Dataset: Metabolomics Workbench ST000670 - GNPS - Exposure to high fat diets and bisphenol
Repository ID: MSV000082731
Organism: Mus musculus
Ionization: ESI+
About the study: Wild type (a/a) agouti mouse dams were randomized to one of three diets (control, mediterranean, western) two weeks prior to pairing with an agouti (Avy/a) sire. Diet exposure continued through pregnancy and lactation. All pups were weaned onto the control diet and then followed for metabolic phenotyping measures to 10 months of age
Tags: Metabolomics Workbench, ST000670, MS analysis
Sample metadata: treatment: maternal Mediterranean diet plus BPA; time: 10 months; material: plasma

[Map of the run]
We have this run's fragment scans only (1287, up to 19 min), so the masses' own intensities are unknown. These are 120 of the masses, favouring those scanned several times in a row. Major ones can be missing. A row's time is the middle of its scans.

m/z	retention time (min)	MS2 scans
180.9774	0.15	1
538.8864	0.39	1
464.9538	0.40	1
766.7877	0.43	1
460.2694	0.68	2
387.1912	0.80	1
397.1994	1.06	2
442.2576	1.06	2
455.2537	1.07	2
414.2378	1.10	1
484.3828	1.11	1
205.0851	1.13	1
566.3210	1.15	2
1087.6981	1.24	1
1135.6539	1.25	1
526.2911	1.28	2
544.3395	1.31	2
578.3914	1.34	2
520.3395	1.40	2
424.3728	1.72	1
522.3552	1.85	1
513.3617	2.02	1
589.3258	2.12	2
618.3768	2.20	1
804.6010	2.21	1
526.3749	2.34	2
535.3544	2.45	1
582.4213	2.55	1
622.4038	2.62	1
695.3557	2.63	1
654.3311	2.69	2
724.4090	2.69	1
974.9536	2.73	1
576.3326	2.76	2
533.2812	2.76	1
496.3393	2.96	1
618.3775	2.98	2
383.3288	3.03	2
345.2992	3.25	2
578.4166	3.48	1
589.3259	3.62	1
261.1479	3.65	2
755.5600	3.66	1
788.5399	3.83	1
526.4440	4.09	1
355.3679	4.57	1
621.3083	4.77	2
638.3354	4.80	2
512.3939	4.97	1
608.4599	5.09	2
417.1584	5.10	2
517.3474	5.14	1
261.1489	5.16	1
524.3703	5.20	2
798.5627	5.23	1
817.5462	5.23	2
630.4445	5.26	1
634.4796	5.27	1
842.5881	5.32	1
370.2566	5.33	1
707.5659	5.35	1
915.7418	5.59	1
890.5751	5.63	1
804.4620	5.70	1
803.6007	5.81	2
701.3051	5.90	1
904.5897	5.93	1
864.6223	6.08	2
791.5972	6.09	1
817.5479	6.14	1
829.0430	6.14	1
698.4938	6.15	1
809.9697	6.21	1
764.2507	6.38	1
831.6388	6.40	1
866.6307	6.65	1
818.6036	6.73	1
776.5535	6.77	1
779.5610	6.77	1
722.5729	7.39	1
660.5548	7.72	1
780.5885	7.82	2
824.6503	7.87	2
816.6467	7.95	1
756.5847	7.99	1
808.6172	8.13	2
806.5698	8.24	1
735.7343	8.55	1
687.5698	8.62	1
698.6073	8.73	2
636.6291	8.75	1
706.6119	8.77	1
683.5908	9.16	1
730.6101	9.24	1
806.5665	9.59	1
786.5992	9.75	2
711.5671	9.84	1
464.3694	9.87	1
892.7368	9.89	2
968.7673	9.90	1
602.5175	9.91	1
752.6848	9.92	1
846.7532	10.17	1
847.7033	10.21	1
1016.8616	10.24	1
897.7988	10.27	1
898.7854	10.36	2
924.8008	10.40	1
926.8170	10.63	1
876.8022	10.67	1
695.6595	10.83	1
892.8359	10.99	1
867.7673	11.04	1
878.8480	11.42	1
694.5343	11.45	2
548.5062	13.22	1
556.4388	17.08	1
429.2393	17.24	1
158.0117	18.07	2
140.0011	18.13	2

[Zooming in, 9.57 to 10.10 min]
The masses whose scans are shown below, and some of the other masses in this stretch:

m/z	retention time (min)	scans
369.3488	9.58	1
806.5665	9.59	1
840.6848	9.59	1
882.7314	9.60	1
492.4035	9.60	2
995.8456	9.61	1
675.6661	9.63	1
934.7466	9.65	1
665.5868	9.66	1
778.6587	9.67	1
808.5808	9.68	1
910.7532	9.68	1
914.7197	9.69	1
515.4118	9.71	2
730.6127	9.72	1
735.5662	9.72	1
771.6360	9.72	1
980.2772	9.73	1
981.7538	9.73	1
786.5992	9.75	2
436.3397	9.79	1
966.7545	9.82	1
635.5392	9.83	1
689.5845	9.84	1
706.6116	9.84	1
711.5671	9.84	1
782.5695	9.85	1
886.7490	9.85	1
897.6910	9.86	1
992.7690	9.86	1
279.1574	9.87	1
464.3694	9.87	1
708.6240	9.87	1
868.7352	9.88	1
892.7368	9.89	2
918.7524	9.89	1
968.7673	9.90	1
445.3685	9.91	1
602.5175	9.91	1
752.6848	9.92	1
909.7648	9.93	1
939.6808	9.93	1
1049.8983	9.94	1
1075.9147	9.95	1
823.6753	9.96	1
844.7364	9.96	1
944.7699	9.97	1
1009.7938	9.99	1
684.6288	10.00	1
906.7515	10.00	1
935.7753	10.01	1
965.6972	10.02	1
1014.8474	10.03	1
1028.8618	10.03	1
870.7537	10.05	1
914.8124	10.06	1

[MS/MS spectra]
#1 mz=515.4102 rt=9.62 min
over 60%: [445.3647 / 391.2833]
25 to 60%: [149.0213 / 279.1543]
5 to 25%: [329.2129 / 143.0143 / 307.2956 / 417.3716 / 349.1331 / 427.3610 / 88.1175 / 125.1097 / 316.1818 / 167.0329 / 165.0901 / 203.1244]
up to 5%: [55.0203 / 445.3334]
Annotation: Tentative composition C33H55O4+. Estimated probability 0.56.
Fragment ions: 445.3647: C29H49O3+; 417.3716: C28H49O2+; 391.2833: C24H39O4+; 329.2129: C21H29O3+; 167.0329: C8H7O4+; 165.0901: C10H13O2+

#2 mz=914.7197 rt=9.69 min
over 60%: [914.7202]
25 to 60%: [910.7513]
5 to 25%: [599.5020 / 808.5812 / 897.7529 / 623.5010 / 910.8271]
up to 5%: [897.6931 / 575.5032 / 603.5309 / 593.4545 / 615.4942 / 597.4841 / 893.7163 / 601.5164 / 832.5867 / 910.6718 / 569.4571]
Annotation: Tentative composition C59H96NO6+.

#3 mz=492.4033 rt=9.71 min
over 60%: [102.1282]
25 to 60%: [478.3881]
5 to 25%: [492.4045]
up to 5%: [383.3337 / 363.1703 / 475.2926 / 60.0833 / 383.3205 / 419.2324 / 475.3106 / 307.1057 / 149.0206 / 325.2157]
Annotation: Tentative composition C30H54NO4+. Estimated probability 0.50.
Fragment ions: 492.4045: C30H54NO4+ precursor; 478.3881: C29H52NO4+; 102.1282: C6H16N+

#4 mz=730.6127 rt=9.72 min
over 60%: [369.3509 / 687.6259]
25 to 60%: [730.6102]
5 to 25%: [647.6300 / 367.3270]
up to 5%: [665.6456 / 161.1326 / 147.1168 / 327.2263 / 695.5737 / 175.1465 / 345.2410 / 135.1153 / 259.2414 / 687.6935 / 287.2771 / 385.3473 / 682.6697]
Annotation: Probably CE 22:6;O, C49H76O3, as [M+NH4]+. A better scan would help confirm this. Estimated probability 0.71.
Fragment ions: 730.6102: C49H80NO3+ precursor; 369.3509: C27H45+; 161.1326: C12H17+

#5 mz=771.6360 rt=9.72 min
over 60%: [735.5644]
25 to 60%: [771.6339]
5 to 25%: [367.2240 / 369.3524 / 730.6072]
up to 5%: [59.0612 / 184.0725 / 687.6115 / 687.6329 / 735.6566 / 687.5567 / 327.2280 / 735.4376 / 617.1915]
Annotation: Tentative composition C44H88N2O6P+. A better scan would help confirm this. Some main peaks are unassigned, so the spectrum may be mixed.

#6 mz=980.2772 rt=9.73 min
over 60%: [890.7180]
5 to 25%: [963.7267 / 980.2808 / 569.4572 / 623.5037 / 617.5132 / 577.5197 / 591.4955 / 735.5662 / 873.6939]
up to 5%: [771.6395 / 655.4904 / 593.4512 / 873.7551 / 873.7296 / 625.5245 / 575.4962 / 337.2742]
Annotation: Reads as siloxane background ion. A better scan would help confirm this. Estimated probability 0.93.

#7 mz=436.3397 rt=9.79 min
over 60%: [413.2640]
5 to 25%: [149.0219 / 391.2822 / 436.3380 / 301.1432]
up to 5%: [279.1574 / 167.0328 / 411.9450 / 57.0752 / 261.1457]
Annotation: Composition C26H46NO4+; not identified further. A better scan would help confirm this. Some main peaks are unassigned, so the spectrum may be mixed.

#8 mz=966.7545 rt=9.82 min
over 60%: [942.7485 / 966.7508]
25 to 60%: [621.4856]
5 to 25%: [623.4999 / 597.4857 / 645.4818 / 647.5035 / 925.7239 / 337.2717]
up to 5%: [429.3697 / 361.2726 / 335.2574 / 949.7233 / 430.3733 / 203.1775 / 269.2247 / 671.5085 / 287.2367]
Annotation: Composition C63H100NO6+; not identified further.

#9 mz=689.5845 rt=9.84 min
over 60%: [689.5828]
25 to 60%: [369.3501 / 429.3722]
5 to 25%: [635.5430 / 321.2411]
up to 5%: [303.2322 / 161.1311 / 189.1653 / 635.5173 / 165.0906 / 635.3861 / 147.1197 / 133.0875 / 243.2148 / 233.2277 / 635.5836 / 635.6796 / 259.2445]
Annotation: Probably CE 20:4;O, C47H76O3, as [M+H]+. Estimated probability 0.71.
Fragment ions: 689.5828: C47H77O3+ precursor; 635.5430: C43H71O3+; 429.3722: C29H49O2+; 369.3501: C27H45+; 321.2411: C20H33O3+; 303.2322: C20H31O2+; 165.0906: C10H13O2+; 161.1311: C12H17+

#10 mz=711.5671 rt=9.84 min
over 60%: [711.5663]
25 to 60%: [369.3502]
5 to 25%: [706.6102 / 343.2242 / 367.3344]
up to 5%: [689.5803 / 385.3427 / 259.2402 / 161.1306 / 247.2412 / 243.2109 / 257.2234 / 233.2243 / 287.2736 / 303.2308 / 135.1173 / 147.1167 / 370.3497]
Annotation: Elutes with scan 9, and together they fit one molecule, C47H76O3, as [M+H]+ there and [M+Na]+ here. Probably CE 20:4;O, C47H76O3, as [M+Na]+. Estimated probability 0.82.
Fragment ions: 711.5663: C47H76NaO3+ precursor; 385.3427: C25H46NaO+

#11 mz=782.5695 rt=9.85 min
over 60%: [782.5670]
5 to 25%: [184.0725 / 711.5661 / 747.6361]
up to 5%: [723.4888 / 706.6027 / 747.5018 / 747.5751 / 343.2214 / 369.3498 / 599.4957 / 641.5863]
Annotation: C44H81NO8P+; most likely C44H80NO8P as [M+H]+. No structure assigned. Estimated probability 0.80. Likely class: Glycerophospholipids.
Fragment ions: 782.5670: C44H81NO8P+ precursor; 711.5661: C42H80O6P+; 184.0725: C5H15NO4P+

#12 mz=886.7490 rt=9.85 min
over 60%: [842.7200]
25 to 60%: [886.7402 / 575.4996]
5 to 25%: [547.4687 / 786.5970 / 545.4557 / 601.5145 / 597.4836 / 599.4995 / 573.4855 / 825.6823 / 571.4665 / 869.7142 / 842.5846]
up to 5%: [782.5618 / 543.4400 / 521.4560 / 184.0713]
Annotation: Tentative composition C55H100NO7+. Estimated probability 0.70.
Fragment ions: 886.7402: C55H100NO7+ precursor; 842.7200: C53H96NO6+; 601.5145: C39H69O4+; 599.4995: C39H67O4+; 597.4836: C39H65O4+; 575.4996: C37H67O4+; 573.4855: C37H65O4+; 547.4687: C35H63O4+; 545.4557: C35H61O4+

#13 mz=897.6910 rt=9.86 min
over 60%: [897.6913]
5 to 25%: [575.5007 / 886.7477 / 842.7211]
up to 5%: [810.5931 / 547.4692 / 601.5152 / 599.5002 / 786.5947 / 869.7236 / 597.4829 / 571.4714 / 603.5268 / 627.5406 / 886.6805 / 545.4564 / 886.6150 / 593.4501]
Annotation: Tentative composition C57H94NaO6+. A better scan would help confirm this.

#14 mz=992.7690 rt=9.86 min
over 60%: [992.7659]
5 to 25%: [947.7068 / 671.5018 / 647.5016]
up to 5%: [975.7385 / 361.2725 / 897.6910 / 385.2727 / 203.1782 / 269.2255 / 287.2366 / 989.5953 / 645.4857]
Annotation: [M+NH4]+ of TG 62:14, C65H98O6 (rule-based lipid annotation).
Fragment ions: 992.7659: C65H102NO6+ precursor; 975.7385: C65H99O6+; 947.7068: C63H95O6+; 897.6910: C59H93O6+; 671.5018: C45H67O4+; 647.5016: C43H67O4+; 385.2727: C25H37O3+; 361.2725: C23H37O3+; 269.2255: C20H29+; 203.1782: C15H23+

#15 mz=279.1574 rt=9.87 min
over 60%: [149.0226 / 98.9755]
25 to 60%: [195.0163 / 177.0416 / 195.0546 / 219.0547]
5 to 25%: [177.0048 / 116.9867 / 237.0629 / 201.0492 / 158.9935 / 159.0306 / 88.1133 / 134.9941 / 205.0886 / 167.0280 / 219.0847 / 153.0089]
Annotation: C16H23O4+; most likely C16H22O4 as [M+H]+. No structure assigned. Some main peaks are unassigned, so the spectrum may be mixed.

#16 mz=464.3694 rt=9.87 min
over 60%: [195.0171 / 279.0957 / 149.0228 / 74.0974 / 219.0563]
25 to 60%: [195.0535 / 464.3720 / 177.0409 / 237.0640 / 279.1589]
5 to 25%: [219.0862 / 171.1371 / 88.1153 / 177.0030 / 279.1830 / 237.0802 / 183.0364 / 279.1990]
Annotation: Tentative composition C28H50NO4+. A better scan would help confirm this.

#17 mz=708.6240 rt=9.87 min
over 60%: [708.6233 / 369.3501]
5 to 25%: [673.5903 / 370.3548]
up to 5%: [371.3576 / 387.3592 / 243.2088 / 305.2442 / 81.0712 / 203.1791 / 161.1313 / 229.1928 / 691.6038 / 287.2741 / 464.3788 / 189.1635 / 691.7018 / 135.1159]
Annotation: C47H82NO3+; most likely C47H78O3 as [M+NH4]+. No structure assigned. Estimated probability 0.95. Likely class: Steroids and steroid derivatives.
Fragment ions: 708.6233: C47H82NO3+ precursor; 673.5903: C47H77O2+; 387.3592: C27H47O+; 369.3501: C27H45+

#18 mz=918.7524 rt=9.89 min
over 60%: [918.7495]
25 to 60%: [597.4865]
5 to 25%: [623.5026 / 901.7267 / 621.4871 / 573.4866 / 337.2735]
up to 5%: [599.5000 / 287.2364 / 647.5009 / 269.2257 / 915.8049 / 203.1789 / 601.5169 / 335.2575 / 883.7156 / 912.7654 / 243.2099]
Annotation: Level 3: TG 56:9 | C59H96O6 | [M+NH4]+.
Fragment ions: 918.7495: C59H100NO6+ precursor; 901.7267: C59H97O6+; 647.5009: C43H67O4+; 623.5026: C41H67O4+; 621.4871: C41H65O4+; 599.5000: C39H67O4+; 597.4865: C39H65O4+; 573.4866: C37H65O4+; 337.2735: C21H37O3+; 287.2364: C20H31O+; 269.2257: C20H29+

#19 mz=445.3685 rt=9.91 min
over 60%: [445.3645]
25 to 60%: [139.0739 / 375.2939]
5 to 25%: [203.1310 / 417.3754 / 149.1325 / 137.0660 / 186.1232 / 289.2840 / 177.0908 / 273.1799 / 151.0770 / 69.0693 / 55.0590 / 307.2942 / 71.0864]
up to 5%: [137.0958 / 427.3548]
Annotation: Tentative composition C29H49O3+. A better scan would help confirm this.

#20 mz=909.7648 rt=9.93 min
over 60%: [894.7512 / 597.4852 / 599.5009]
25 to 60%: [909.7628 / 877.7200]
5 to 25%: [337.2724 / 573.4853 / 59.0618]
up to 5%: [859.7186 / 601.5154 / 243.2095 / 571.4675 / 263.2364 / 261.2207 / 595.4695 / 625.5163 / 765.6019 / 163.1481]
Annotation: Tentative composition C57H101N2O6+. Another ion of the same compound would help confirm this. Estimated probability 0.81.
Fragment ions: 909.7628: C57H101N2O6+ precursor; 877.7200: C56H95NO6+•; 337.2724: C21H37O3+

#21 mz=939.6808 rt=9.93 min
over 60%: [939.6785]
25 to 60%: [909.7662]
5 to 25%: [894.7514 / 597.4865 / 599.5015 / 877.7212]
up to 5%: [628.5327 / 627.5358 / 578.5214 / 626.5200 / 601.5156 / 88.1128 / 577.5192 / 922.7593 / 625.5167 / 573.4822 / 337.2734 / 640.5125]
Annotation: Appears at about the same time as scan 18, and together they fit one molecule, C59H96O6, as [M+NH4]+ there and [M+K]+ here. That would make the ion C59H96KO6+.

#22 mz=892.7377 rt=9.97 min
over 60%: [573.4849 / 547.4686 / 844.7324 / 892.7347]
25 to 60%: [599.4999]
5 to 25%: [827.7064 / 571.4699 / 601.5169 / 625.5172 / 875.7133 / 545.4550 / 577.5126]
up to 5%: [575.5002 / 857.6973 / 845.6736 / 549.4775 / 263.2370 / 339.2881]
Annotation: C57H98NO6+; most likely C57H94O6 as [M+NH4]+. No structure assigned. Estimated probability 0.98. Likely class: Glycerolipids.
Fragment ions: 892.7347: C57H98NO6+ precursor; 875.7133: C57H95O6+; 827.7064: C53H95O6+; 625.5172: C41H69O4+; 601.5169: C39H69O4+; 599.4999: C39H67O4+; 573.4849: C37H65O4+; 571.4699: C37H63O4+; 547.4686: C35H63O4+; 545.4550: C35H61O4+

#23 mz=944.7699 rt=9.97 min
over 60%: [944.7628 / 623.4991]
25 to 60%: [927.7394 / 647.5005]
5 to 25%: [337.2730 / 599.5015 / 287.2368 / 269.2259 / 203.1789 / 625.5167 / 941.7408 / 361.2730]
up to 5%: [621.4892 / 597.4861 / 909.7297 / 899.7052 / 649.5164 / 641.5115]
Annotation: Level 3: TG 58:10 | C61H98O6 | [M+NH4]+.
Fragment ions: 944.7628: C61H102NO6+ precursor; 927.7394: C61H99O6+; 909.7297: C61H97O5+; 647.5005: C43H67O4+; 625.5167: C41H69O4+; 623.4991: C41H67O4+; 621.4892: C41H65O4+; 599.5015: C39H67O4+; 597.4861: C39H65O4+; 361.2730: C23H37O3+; 337.2730: C21H37O3+; 287.2368: C20H31O+; 269.2259: C20H29+; 203.1789: C15H23+

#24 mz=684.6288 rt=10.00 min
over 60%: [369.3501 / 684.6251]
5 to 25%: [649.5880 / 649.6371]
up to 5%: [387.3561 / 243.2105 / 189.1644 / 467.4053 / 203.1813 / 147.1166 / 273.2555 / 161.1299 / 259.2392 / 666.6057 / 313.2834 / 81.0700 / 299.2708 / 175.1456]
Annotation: C45H82NO3+; most likely C45H78O3 as [M+NH4]+. No structure assigned. Estimated probability 0.87. Likely class: Steroids and steroid derivatives.
Fragment ions: 684.6251: C45H82NO3+ precursor; 649.5880: C45H77O2+; 369.3501: C27H45+; 243.2105: C18H27+; 189.1644: C14H21+

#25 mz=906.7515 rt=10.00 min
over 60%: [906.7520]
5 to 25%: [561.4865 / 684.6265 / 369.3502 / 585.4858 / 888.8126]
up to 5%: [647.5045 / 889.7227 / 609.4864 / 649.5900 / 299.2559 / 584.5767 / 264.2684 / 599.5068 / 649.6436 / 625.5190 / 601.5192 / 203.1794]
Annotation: Composition C58H100NO6+; not identified further. Estimated probability 0.97. Likely class: Glycerolipids.
Fragment ions: 906.7520: C58H100NO6+ precursor; 889.7227: C58H97O6+; 684.6265: C45H82NO3+; 649.5900: C45H77O2+; 647.5045: C43H67O4+; 625.5190: C41H69O4+; 609.4864: C40H65O4+; 601.5192: C39H69O4+; 585.4858: C38H65O4+; 584.5767: C40H74NO+; 561.4865: C36H65O4+; 369.3502: C27H45+; 299.2559: C18H35O3+; 264.2684: C18H34N+; 203.1794: C15H23+

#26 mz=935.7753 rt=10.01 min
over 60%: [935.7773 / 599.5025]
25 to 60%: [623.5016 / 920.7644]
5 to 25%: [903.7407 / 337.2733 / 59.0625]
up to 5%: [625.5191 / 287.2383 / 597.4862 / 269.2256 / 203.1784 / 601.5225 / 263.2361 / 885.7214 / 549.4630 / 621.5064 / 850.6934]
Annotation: Tentative composition C59H103N2O6+. Another ion of the same compound would help confirm this. Estimated probability 0.77.
Fragment ions: 935.7773: C59H103N2O6+ precursor; 625.5191: C41H69O4+; 337.2733: C21H37O3+

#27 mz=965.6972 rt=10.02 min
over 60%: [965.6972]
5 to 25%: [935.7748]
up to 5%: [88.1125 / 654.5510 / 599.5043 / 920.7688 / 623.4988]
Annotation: Elutes with scan 23, and together they fit one molecule, C61H98O6, as [M+NH4]+ there and [M+K]+ here. The ion is then C61H98KO6+.

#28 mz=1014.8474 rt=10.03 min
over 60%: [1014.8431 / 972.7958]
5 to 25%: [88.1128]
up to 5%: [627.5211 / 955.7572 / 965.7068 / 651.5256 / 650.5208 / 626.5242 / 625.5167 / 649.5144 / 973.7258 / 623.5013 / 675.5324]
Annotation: Tentative composition C66H112NO6+. A better scan would help confirm this. Estimated probability 0.72.
Fragment ions: 1014.8431: C66H112NO6+ precursor; 972.7958: C63H106NO6+

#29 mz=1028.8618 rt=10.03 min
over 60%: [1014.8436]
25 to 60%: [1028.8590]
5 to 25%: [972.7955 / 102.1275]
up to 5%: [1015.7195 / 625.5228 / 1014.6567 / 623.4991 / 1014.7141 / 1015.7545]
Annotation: Composition C67H114NO6+; not identified further. A better scan would help confirm this. Estimated probability 0.96.
Fragment ions: 1028.8590: C67H114NO6+ precursor; 1014.8436: C66H112NO6+; 972.7955: C63H106NO6+

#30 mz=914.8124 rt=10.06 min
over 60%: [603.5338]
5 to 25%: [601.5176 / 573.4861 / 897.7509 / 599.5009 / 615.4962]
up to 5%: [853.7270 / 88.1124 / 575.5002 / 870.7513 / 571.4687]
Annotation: C58H108NO6+; most likely C58H104O6 as [M+NH4]+. No structure assigned. Estimated probability 0.96. Likely class: Glycerolipids.
Fragment ions: 615.4962: C39H67O5+; 603.5338: C39H71O4+; 601.5176: C39H69O4+; 599.5009: C39H67O4+; 573.4861: C37H65O4+

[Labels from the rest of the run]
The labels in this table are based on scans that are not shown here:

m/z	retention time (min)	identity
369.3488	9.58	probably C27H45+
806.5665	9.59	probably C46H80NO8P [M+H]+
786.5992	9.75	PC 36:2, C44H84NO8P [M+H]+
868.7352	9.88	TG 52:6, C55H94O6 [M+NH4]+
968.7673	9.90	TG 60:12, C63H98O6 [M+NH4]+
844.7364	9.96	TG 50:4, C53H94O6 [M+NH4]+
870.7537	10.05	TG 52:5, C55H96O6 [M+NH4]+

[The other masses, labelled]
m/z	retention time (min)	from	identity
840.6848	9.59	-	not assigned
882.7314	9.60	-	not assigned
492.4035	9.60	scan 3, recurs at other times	tentatively C30H54NO4+ (perhaps background, or a peak's tail)
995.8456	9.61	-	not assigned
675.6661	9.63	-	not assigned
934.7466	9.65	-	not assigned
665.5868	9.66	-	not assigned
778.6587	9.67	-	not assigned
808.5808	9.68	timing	probably [M+Na]+ of the molecule that gives 786.5992 (PC 36:2)
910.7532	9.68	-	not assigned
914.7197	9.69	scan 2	tentatively C59H96NO6+
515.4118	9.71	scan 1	tentatively C33H55O4+
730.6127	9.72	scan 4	likely CE 22:6;O, C49H76O3 [M+NH4]+
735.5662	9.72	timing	probably [M+Na]+ of the molecule that gives 730.6127 (likely CE 22:6;O)
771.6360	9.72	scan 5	tentatively C44H88N2O6P+ (the spectrum may be mixed)
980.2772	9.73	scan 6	probably a siloxane background ion
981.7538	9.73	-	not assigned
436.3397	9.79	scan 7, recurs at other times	probably C26H46NO4+ (the spectrum may be mixed) (perhaps background, or a peak's tail)
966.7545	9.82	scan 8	probably C63H100NO6+
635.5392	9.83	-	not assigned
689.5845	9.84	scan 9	likely CE 20:4;O, C47H76O3 [M+H]+
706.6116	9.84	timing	probably [M+NH4]+ of the molecule that gives 689.5845 (likely CE 20:4;O)
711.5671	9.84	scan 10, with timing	probably [M+Na]+ of the molecule that gives 689.5845 (likely CE 20:4;O)
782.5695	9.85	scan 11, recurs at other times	probably C44H80NO8P [M+H]+ (perhaps background, or a peak's tail)
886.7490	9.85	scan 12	tentatively C55H100NO7+
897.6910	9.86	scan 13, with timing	probably [M+Na]+ of the molecule that gives 892.7368 (C57H94O6)
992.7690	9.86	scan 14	TG 62:14, C65H98O6 [M+NH4]+
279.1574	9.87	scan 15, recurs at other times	probably C16H22O4 [M+H]+ (the spectrum may be mixed) (perhaps background, or a peak's tail)
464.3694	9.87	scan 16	tentatively C28H50NO4+
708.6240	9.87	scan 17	probably C47H78O3 [M+NH4]+
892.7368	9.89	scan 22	probably C57H94O6 [M+NH4]+
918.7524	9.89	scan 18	TG 56:9, C59H96O6 [M+NH4]+
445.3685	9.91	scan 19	tentatively C29H49O3+
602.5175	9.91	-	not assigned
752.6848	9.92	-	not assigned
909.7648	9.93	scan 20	tentatively C57H101N2O6+
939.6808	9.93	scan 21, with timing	probably [M+K]+ of the molecule that gives 918.7524 (TG 56:9)
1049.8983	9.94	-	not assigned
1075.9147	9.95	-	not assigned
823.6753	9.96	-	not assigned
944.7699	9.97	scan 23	TG 58:10, C61H98O6 [M+NH4]+
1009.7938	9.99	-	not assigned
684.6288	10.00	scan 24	probably C45H78O3 [M+NH4]+
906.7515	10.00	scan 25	C58H100NO6+
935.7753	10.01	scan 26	tentatively C59H103N2O6+
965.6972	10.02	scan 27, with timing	probably [M+K]+ of the molecule that gives 944.7699 (TG 58:10)
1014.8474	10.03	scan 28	tentatively C66H112NO6+
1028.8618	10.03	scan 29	probably C67H114NO6+
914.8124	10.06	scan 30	probably C58H104O6 [M+NH4]+

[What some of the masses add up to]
- At 9.72 min, 2 masses probably come from one molecule, likely CE 22:6;O (C49H76O3): 730.6127 [M+NH4]+ and 735.5662 [M+Na]+.
- At 9.75 min, 2 masses probably come from one molecule, PC 36:2 (C44H84NO8P): 786.5992 [M+H]+ and 808.5808 [M+Na]+.
- At 9.84 min, 3 masses probably come from one molecule, likely CE 20:4;O (C47H76O3): 689.5845 [M+H]+, 711.5671 [M+Na]+ and 706.6116 [M+NH4]+.
- At 9.89 min, 2 masses probably come from one molecule, C57H94O6: 892.7368 [M+NH4]+ and 897.6910 [M+Na]+.
- At 9.89 min, 2 masses probably come from one molecule, TG 56:9 (C59H96O6): 918.7524 [M+NH4]+ and 939.6808 [M+K]+.
- At 9.97 min, 2 masses probably come from one molecule, TG 58:10 (C61H98O6): 944.7699 [M+NH4]+ and 965.6972 [M+K]+.